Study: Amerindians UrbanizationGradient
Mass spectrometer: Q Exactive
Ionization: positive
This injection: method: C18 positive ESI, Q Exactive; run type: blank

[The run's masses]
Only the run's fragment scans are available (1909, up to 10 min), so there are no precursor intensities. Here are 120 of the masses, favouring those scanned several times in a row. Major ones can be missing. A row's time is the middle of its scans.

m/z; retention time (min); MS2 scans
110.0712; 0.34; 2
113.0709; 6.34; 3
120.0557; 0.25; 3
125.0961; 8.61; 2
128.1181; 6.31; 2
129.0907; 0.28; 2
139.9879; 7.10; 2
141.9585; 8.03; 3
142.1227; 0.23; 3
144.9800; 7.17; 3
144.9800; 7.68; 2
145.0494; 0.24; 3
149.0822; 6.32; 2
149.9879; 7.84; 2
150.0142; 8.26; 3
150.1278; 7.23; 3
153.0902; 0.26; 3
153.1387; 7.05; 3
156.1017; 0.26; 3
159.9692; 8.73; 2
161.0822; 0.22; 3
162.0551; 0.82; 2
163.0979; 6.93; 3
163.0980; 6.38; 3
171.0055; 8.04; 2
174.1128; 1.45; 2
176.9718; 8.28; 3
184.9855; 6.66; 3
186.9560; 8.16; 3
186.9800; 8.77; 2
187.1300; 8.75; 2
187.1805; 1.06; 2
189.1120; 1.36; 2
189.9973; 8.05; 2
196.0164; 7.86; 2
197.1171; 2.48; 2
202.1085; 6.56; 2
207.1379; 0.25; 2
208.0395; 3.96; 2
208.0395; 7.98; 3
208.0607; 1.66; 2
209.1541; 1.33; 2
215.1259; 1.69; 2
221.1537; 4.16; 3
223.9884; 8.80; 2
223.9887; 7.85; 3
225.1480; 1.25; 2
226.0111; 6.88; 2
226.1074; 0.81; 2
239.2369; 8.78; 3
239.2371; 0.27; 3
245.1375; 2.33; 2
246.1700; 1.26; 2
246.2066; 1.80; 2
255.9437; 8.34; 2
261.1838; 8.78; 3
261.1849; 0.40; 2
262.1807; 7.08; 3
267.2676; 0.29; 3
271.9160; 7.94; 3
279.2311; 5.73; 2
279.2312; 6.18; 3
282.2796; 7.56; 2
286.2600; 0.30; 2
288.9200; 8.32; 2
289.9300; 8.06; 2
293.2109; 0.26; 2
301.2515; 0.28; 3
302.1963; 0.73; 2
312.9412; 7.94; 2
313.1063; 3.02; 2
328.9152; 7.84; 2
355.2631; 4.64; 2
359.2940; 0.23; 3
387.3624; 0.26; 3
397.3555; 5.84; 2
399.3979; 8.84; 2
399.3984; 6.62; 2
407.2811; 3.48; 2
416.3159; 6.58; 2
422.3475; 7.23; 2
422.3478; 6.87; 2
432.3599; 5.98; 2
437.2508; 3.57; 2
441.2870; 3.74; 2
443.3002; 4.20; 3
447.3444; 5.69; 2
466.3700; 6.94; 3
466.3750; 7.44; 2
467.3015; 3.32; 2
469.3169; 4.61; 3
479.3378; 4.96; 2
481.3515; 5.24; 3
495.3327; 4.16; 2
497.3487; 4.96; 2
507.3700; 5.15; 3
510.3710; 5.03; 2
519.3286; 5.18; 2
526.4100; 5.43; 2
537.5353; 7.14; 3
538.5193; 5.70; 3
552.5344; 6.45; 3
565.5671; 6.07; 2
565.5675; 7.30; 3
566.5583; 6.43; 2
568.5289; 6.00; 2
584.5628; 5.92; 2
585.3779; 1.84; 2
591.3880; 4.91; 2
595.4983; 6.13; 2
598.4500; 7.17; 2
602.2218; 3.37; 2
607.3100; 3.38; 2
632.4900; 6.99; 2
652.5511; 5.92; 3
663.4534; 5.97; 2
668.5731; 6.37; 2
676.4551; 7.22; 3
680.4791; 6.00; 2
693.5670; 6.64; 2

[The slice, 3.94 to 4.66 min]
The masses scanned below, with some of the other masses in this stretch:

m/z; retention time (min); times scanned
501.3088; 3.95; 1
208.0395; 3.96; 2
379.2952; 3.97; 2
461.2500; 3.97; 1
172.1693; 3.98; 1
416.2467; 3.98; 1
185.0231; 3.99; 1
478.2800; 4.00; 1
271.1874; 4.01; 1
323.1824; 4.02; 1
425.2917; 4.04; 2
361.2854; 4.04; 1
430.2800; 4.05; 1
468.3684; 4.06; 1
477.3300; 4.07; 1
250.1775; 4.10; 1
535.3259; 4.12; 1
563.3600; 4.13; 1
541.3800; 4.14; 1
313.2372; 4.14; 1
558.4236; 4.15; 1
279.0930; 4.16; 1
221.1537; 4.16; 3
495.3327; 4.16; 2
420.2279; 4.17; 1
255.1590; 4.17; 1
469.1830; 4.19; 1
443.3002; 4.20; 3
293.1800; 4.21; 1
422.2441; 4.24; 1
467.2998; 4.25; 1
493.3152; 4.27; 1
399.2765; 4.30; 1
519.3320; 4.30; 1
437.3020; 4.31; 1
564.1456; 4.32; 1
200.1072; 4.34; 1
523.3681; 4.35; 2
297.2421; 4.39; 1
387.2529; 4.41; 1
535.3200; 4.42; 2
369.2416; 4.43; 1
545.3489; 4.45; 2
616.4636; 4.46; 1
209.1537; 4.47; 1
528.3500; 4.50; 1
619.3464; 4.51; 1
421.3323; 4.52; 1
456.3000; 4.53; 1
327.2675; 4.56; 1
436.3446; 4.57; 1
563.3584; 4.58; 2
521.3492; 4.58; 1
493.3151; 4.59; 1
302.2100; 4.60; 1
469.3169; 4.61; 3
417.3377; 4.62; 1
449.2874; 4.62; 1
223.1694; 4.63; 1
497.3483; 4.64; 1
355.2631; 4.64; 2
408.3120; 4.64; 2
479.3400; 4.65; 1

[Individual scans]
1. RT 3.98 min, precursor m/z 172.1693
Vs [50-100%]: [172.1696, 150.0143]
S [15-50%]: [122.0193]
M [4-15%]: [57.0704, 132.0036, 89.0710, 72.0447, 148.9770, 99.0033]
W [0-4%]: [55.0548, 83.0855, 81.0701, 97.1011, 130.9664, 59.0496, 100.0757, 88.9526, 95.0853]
Ion formula C10H22NO+; adduct and structure open.

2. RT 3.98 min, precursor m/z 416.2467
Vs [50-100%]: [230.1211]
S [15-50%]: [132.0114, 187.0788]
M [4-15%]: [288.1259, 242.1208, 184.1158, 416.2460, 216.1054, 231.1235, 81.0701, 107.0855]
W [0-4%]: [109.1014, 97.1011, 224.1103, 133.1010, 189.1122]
Candidate ion formulas, none certain: C21H38NO5S+ 0.65. The first would be C21H37NO5S as [M+H]+. If C21H38NO5S+: assigned ions: 288.1259 C13H22NO4S+, 242.1208 C12H20NO2S+, 230.1211 C11H20NO2S+, 216.1054 C10H18NO2S+, 187.0788 C9H15O2S+, 184.1158 C10H18NS+, 132.0114 C4H6NO2S+, 107.0855 C8H11+, 81.0701 C6H9+.

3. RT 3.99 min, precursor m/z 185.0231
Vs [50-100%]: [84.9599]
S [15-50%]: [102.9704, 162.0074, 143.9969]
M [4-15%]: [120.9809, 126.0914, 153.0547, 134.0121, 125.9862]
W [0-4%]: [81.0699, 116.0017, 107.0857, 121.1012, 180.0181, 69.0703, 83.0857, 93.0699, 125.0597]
Likely calcium adduct ion: CaC5H9N2O3+.

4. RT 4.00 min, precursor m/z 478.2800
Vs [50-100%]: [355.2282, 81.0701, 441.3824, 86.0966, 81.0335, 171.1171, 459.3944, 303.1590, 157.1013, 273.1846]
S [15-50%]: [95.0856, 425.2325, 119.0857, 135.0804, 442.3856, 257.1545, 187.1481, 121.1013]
Ion formula C26H40NO7+; adduct and structure open.
Fragment ions: 81.0335 C5H5O+; 81.0701 C6H9+; 95.0856 C7H11+; 119.0857 C9H11+; 135.0804 C9H11O+; 157.1013 C12H13+; 171.1171 C13H15+; 187.1481 C14H19+; 257.1545 C17H21O2+; 273.1846 C18H25O2+; 303.1590 C18H23O4+; 355.2282 C23H31O3+; 425.2325 C26H33O5+ (2 H2O + NH3 lost)

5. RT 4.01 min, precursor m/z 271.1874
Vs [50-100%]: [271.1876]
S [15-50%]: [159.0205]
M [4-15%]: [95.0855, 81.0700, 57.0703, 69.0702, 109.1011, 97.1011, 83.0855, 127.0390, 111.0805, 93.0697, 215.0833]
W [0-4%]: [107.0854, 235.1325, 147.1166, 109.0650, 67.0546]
Fragments with one fitting formula: 69.0702 C5H9+, 67.0546 C5H7+, 57.0703 C4H9+.

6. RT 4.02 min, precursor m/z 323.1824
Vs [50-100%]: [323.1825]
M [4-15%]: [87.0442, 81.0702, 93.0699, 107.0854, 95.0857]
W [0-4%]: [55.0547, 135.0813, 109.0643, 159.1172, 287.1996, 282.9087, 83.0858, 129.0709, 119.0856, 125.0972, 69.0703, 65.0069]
C16H28NaO5+; most likely C16H28O5 as [M+Na]+. No structure assigned. This ion alone may not settle the call.
Fragment ions: 55.0547 C4H7+; 69.0703 C5H9+; 81.0702 C6H9+; 83.0858 C6H11+; 87.0442 C4H7O2+; 93.0699 C7H9+; 95.0857 C7H11+; 107.0854 C8H11+; 109.0643 C7H9O+; 119.0856 C9H11+; 125.0972 C8H13O+; 129.0709 C10H9+; 135.0813 C9H11O+; 159.1172 C12H15+; 323.1825 C16H28NaO5+ (precursor)

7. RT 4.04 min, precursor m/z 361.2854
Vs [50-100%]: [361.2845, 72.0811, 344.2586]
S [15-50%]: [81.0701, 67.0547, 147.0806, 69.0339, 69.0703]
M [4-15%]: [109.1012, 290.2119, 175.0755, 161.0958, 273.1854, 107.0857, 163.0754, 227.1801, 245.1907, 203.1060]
Ion formula C22H37N2O2+; adduct and structure open.
Fragment ions: 67.0547 C5H7+; 69.0339 C4H5O+; 69.0703 C5H9+; 72.0811 C4H10N+; 81.0701 C6H9+; 107.0857 C8H11+; 109.1012 C8H13+; 147.0806 C10H11O+; 161.0958 C11H13O+; 163.0754 C10H11O2+; 175.0755 C11H11O2+; 203.1060 C13H15O2+; 227.1801 C17H23+; 245.1907 C17H25O+; 273.1854 C18H25O2+ (C4H12N2 lost); 290.2119 C18H28NO2+ (C4H9N lost); 344.2586 C22H34NO2+ (NH3 lost); 361.2845 C22H37N2O2+ (precursor)

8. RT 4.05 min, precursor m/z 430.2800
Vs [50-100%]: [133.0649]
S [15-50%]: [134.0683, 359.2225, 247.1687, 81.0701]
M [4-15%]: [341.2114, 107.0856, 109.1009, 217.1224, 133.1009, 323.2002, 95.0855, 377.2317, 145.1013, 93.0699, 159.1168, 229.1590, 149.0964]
C22H40NO7+; most likely C22H36O7 as [M+NH4]+. No structure assigned.
Fragment ions: 81.0701 C6H9+; 93.0699 C7H9+; 95.0855 C7H11+; 107.0856 C8H11+; 109.1009 C8H13+; 133.0649 C9H9O+; 133.1009 C10H13+; 145.1013 C11H13+; 149.0964 C10H13O+; 159.1168 C12H15+; 217.1224 C14H17O2+; 229.1590 C16H21O+; 341.2114 C22H29O3+; 359.2225 C22H31O4+; 377.2317 C22H33O5+ (2 H2O + NH3 lost)

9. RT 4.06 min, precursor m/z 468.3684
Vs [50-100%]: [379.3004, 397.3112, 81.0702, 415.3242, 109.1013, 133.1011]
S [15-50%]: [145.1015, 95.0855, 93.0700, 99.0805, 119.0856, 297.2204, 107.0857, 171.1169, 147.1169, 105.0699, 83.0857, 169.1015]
C27H50NO5+; most likely C27H46O5 as [M+NH4]+. No structure assigned. Likely class: Steroids and steroid derivatives.
Fragment ions: 81.0702 C6H9+; 83.0857 C6H11+; 93.0700 C7H9+; 95.0855 C7H11+; 99.0805 C6H11O+; 105.0699 C8H9+; 107.0857 C8H11+; 109.1013 C8H13+; 119.0856 C9H11+; 133.1011 C10H13+; 145.1015 C11H13+; 147.1169 C11H15+; 169.1015 C13H13+; 171.1169 C13H15+; 379.3004 C27H39O+; 397.3112 C27H41O2+

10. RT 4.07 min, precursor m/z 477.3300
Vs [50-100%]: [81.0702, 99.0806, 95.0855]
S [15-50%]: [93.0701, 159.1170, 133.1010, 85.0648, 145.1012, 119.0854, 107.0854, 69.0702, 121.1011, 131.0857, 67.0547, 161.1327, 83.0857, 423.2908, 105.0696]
Fragments with one fitting formula: 161.1327 C12H17+, 159.1170 C12H15+, 145.1012 C11H13+, 133.1010 C10H13+, 131.0857 C10H11+, 119.0854 C9H11+, 107.0854 C8H11+, 105.0696 C8H9+, 95.0855 C7H11+, 93.0701 C7H9+, 83.0857 C6H11+, 81.0702 C6H9+, 69.0702 C5H9+, 67.0547 C5H7+. Candidate ion formulas, none certain: C27H45N2O5+ 0.10.

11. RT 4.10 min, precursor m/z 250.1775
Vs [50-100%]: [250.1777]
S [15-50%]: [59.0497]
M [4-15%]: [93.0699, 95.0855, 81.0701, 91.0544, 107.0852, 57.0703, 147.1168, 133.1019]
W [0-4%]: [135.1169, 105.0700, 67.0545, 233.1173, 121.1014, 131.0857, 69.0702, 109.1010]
C13H25NNaO2+; most likely C13H25NO2 as [M+Na]+. No structure assigned. This ion alone may not settle the call.
Fragment ions: 57.0703 C4H9+; 59.0497 C3H7O+; 67.0545 C5H7+; 69.0702 C5H9+; 81.0701 C6H9+; 91.0544 C7H7+; 93.0699 C7H9+; 95.0855 C7H11+; 105.0700 C8H9+; 107.0852 C8H11+; 109.1010 C8H13+; 131.0857 C10H11+; 133.1019 C10H13+; 135.1169 C10H15+; 147.1168 C11H15+; 250.1777 C13H25NNaO2+ (precursor)

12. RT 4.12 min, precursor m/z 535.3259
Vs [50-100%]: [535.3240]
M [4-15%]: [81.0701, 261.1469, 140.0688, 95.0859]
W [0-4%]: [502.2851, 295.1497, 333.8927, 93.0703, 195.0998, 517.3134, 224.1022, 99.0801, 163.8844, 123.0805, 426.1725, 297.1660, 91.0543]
Fragments with one fitting formula: 95.0859 C7H11+, 93.0703 C7H9+, 91.0543 C7H7+, 81.0701 C6H9+.

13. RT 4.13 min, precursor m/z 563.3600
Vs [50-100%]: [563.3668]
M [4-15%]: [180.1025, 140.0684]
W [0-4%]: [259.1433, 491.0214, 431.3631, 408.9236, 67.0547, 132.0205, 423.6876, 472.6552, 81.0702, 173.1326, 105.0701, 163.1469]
Fragments with one fitting formula: 173.1326 C13H17+, 105.0701 C8H9+, 81.0702 C6H9+, 67.0547 C5H7+.

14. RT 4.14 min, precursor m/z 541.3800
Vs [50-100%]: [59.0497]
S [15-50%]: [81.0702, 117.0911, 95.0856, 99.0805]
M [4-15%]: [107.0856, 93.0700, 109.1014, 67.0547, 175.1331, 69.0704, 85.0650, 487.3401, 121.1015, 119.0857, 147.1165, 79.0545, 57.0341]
Fragments with one fitting formula: 147.1165 C11H15+, 119.0857 C9H11+, 109.1014 C8H13+, 107.0856 C8H11+, 95.0856 C7H11+, 93.0700 C7H9+, 85.0650 C5H9O+, 81.0702 C6H9+, 79.0545 C6H7+, 69.0704 C5H9+, 67.0547 C5H7+, 59.0497 C3H7O+, 57.0341 C3H5O+.

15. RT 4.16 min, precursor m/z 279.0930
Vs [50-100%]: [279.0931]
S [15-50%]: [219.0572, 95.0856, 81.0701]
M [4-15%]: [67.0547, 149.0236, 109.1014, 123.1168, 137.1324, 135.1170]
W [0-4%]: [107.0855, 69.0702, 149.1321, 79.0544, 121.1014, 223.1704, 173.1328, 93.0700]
Ion formula C18H16OP+; adduct and structure open.

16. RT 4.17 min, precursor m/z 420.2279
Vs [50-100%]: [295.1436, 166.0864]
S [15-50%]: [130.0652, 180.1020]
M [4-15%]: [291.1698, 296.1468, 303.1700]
Tentative composition C25H30N3O3+.
Fragment ions: 130.0652 C9H8N+; 166.0864 C9H12NO2+; 180.1020 C10H14NO2+; 291.1698 C16H23N2O3+; 295.1436 C18H19N2O2+; 303.1700 C17H23N2O3+

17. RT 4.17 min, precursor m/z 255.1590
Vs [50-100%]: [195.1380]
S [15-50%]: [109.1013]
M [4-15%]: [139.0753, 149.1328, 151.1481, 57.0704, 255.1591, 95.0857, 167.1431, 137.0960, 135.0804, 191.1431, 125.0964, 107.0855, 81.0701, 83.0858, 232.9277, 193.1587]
C14H23O4+; most likely C14H22O4 as [M+H]+. No structure assigned.
Fragment ions: 57.0704 C4H9+; 81.0701 C6H9+; 83.0858 C6H11+; 95.0857 C7H11+; 107.0855 C8H11+; 109.1013 C8H13+; 125.0964 C8H13O+; 135.0804 C9H11O+; 137.0960 C9H13O+; 139.0753 C8H11O2+; 149.1328 C11H17+; 151.1481 C11H19+; 167.1431 C11H19O+ (C3H4O3 lost); 191.1431 C13H19O+ (CH2O2 + H2O lost); 193.1587 C13H21O+ (CH2O3 lost); 195.1380 C12H19O2+ (C2H4O2 lost); 255.1591 C14H23O4+ (precursor)

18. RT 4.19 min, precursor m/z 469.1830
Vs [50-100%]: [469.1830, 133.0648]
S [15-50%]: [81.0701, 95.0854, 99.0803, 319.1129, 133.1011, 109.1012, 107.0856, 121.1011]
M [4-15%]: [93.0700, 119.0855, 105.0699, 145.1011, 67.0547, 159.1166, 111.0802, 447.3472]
C24H30NaO8+; most likely C24H30O8 as [M+Na]+. No structure assigned. This ion alone may not settle the call.
Fragment ions: 67.0547 C5H7+; 81.0701 C6H9+; 93.0700 C7H9+; 95.0854 C7H11+; 99.0803 C6H11O+; 105.0699 C8H9+; 107.0856 C8H11+; 109.1012 C8H13+; 111.0802 C7H11O+; 119.0855 C9H11+; 133.0648 C9H9O+; 133.1011 C10H13+; 145.1011 C11H13+; 159.1166 C12H15+; 469.1830 C24H30NaO8+ (precursor)

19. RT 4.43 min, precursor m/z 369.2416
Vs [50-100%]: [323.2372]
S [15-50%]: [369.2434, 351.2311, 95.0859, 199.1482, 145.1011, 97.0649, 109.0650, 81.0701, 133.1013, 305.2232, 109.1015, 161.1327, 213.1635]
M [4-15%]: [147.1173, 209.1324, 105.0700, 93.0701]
Ion formula C24H33O3+; adduct and structure open. Likely class: Steroids and steroid derivatives.
Fragment ions: 81.0701 C6H9+; 93.0701 C7H9+; 95.0859 C7H11+; 97.0649 C6H9O+; 105.0700 C8H9+; 109.0650 C7H9O+; 109.1015 C8H13+; 133.1013 C10H13+; 145.1011 C11H13+; 147.1173 C11H15+; 161.1327 C12H17+; 199.1482 C15H19+; 209.1324 C16H17+; 213.1635 C16H21+; 323.2372 C23H31O+ (CH2O2 lost); 351.2311 C24H31O2+ (H2O lost); 369.2434 C24H33O3+ (precursor)

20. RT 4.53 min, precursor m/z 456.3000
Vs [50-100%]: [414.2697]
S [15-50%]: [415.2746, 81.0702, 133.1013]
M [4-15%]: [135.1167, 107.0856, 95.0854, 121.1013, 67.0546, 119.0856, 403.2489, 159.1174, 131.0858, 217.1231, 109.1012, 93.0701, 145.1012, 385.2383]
Fragments with one fitting formula: 159.1174 C12H15+, 145.1012 C11H13+, 135.1167 C10H15+, 133.1013 C10H13+, 131.0858 C10H11+, 119.0856 C9H11+, 109.1012 C8H13+, 107.0856 C8H11+, 95.0854 C7H11+, 93.0701 C7H9+, 81.0702 C6H9+, 67.0546 C5H7+.

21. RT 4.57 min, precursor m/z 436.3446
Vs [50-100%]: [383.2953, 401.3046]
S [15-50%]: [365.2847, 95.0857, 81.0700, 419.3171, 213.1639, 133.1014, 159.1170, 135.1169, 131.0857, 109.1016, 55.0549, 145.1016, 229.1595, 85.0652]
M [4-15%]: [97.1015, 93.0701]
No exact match. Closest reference: 12-Ketolithocholic acid, CC(CCC(=O)O)C1CCC2C3CCC4CC(O)CCC4(C)C3CC(=O)C12C ([M+NH4]+ 408.3108), shifted by +28.0313 (+C2H4). Likely C26H42O4, observed as [M+NH4]+. The link is tentative.
Fragment ions: 55.0549 C4H7+; 81.0700 C6H9+; 85.0652 C5H9O+; 93.0701 C7H9+; 95.0857 C7H11+; 97.1015 C7H13+; 109.1016 C8H13+; 131.0857 C10H11+; 133.1014 C10H13+; 135.1169 C10H15+; 145.1016 C11H13+; 159.1170 C12H15+; 213.1639 C16H21+; 365.2847 C26H37O+; 383.2953 C26H39O2+ (2 H2O + NH3 lost); 401.3046 C26H41O3+ (H2O + NH3 lost); 419.3171 C26H43O4+ (NH3 lost)

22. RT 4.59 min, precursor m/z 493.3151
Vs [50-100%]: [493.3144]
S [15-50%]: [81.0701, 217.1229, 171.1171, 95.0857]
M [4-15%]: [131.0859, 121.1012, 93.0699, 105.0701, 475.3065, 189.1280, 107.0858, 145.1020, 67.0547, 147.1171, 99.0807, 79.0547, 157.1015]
Tentative composition C28H45O7+.
Fragment ions: 67.0547 C5H7+; 79.0547 C6H7+; 81.0701 C6H9+; 93.0699 C7H9+; 95.0857 C7H11+; 99.0807 C6H11O+; 105.0701 C8H9+; 107.0858 C8H11+; 131.0859 C10H11+; 145.1020 C11H13+; 147.1171 C11H15+; 157.1015 C12H13+; 171.1171 C13H15+; 189.1280 C13H17O+; 217.1229 C14H17O2+; 475.3065 C28H43O6+ (H2O lost); 493.3144 C28H45O7+ (precursor)

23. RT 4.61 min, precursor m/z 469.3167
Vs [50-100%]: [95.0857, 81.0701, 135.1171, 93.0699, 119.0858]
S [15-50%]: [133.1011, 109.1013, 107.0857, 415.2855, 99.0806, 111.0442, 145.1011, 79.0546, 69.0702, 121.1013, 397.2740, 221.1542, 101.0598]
Tentative composition C26H45O7+. This ion alone may not settle the call.
Fragment ions: 69.0702 C5H9+; 79.0546 C6H7+; 81.0701 C6H9+; 93.0699 C7H9+; 95.0857 C7H11+; 99.0806 C6H11O+; 101.0598 C5H9O2+; 107.0857 C8H11+; 109.1013 C8H13+; 111.0442 C6H7O2+; 119.0858 C9H11+; 133.1011 C10H13+; 135.1171 C10H15+; 145.1011 C11H13+; 221.1542 C14H21O2+; 397.2740 C26H37O3+; 415.2855 C26H39O4+ (3 H2O lost)

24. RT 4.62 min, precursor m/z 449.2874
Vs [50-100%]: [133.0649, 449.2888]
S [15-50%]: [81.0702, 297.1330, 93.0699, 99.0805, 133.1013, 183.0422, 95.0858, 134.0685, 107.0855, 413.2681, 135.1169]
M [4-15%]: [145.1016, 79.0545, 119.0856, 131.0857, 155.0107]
Ion formula C26H41O6+; adduct and structure open.
Fragment ions: 79.0545 C6H7+; 81.0702 C6H9+; 93.0699 C7H9+; 95.0858 C7H11+; 99.0805 C6H11O+; 107.0855 C8H11+; 119.0856 C9H11+; 131.0857 C10H11+; 133.0649 C9H9O+; 133.1013 C10H13+; 135.1169 C10H15+; 145.1016 C11H13+; 297.1330 C15H21O6+; 413.2681 C26H37O4+ (2 H2O lost); 449.2888 C26H41O6+ (precursor)

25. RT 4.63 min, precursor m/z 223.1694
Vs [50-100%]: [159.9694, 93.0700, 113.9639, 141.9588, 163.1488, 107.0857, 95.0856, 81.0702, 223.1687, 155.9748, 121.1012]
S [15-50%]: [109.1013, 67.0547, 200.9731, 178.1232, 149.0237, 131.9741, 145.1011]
Ion formula C14H23O2+; adduct and structure open.
Fragment ions: 67.0547 C5H7+; 81.0702 C6H9+; 93.0700 C7H9+; 95.0856 C7H11+; 107.0857 C8H11+; 109.1013 C8H13+; 145.1011 C11H13+; 163.1488 C12H19+ (C2H4O2 lost); 223.1687 C14H23O2+ (precursor)

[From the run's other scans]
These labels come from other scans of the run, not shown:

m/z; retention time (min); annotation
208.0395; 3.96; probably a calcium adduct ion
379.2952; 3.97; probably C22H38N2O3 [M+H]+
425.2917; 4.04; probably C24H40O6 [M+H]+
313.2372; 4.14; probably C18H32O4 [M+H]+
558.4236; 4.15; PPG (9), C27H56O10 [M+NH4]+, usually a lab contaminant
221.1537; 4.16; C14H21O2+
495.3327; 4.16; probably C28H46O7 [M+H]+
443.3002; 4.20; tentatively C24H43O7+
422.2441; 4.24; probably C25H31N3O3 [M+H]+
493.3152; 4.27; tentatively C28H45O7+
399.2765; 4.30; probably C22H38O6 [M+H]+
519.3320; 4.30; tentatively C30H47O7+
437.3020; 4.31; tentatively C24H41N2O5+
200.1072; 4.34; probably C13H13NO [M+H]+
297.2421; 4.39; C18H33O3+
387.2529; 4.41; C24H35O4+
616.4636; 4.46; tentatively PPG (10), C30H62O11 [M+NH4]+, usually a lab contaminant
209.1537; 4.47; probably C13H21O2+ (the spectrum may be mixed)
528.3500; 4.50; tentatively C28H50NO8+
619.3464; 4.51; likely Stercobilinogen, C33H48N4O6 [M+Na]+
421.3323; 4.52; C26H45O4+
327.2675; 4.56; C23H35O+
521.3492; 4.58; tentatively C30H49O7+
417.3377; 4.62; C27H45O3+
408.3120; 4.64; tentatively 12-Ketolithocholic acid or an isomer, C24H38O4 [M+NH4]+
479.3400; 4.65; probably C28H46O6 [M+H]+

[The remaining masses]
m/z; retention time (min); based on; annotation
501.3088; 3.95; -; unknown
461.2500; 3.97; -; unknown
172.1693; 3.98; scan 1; probably C10H22NO+
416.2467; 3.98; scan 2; unknown
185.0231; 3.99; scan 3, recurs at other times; probably a calcium adduct ion (perhaps background, or a peak's tail)
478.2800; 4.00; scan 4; C26H40NO7+
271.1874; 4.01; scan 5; unknown
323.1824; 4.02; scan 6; probably C16H28O5 [M+Na]+
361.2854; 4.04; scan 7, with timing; probably [M+H-H2O]+ of the molecule that gives 379.2952 (C22H38N2O3)
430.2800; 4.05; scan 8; probably C22H36O7 [M+NH4]+
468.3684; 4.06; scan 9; probably C27H46O5 [M+NH4]+
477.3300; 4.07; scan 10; unknown
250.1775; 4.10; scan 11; probably C13H25NO2 [M+Na]+
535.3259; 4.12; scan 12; unknown
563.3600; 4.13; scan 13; unknown
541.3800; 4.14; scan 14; unknown
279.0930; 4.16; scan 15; probably C18H16OP+
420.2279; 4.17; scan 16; tentatively C25H30N3O3+
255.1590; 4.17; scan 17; probably C14H22O4 [M+H]+
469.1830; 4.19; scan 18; probably C24H30O8 [M+Na]+
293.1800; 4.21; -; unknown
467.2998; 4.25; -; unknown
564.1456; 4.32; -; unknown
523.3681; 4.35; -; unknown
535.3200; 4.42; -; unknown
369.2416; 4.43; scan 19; C24H33O3+
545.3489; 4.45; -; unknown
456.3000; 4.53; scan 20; unknown
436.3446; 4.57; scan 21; probably C26H42O4 [M+NH4]+
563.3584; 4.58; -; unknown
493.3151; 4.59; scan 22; tentatively C28H45O7+
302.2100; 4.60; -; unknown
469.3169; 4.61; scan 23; tentatively C26H45O7+
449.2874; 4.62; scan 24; C26H41O6+
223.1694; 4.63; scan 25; C14H23O2+
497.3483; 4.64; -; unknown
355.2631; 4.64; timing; probably [M+H-2H2O]+ of the molecule that gives 408.3120 (tentatively 12-Ketolithocholic acid or an isomer)

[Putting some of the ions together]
- At 3.97 min, 2 masses probably come from one molecule, C22H38N2O3: 379.2952 [M+H]+ and 361.2854 [M+H-H2O]+.
- At 4.64 min, 2 masses probably come from one molecule, tentatively 12-Ketolithocholic acid or an isomer (C24H38O4): 408.3120 [M+NH4]+ and 355.2631 [M+H-2H2O]+.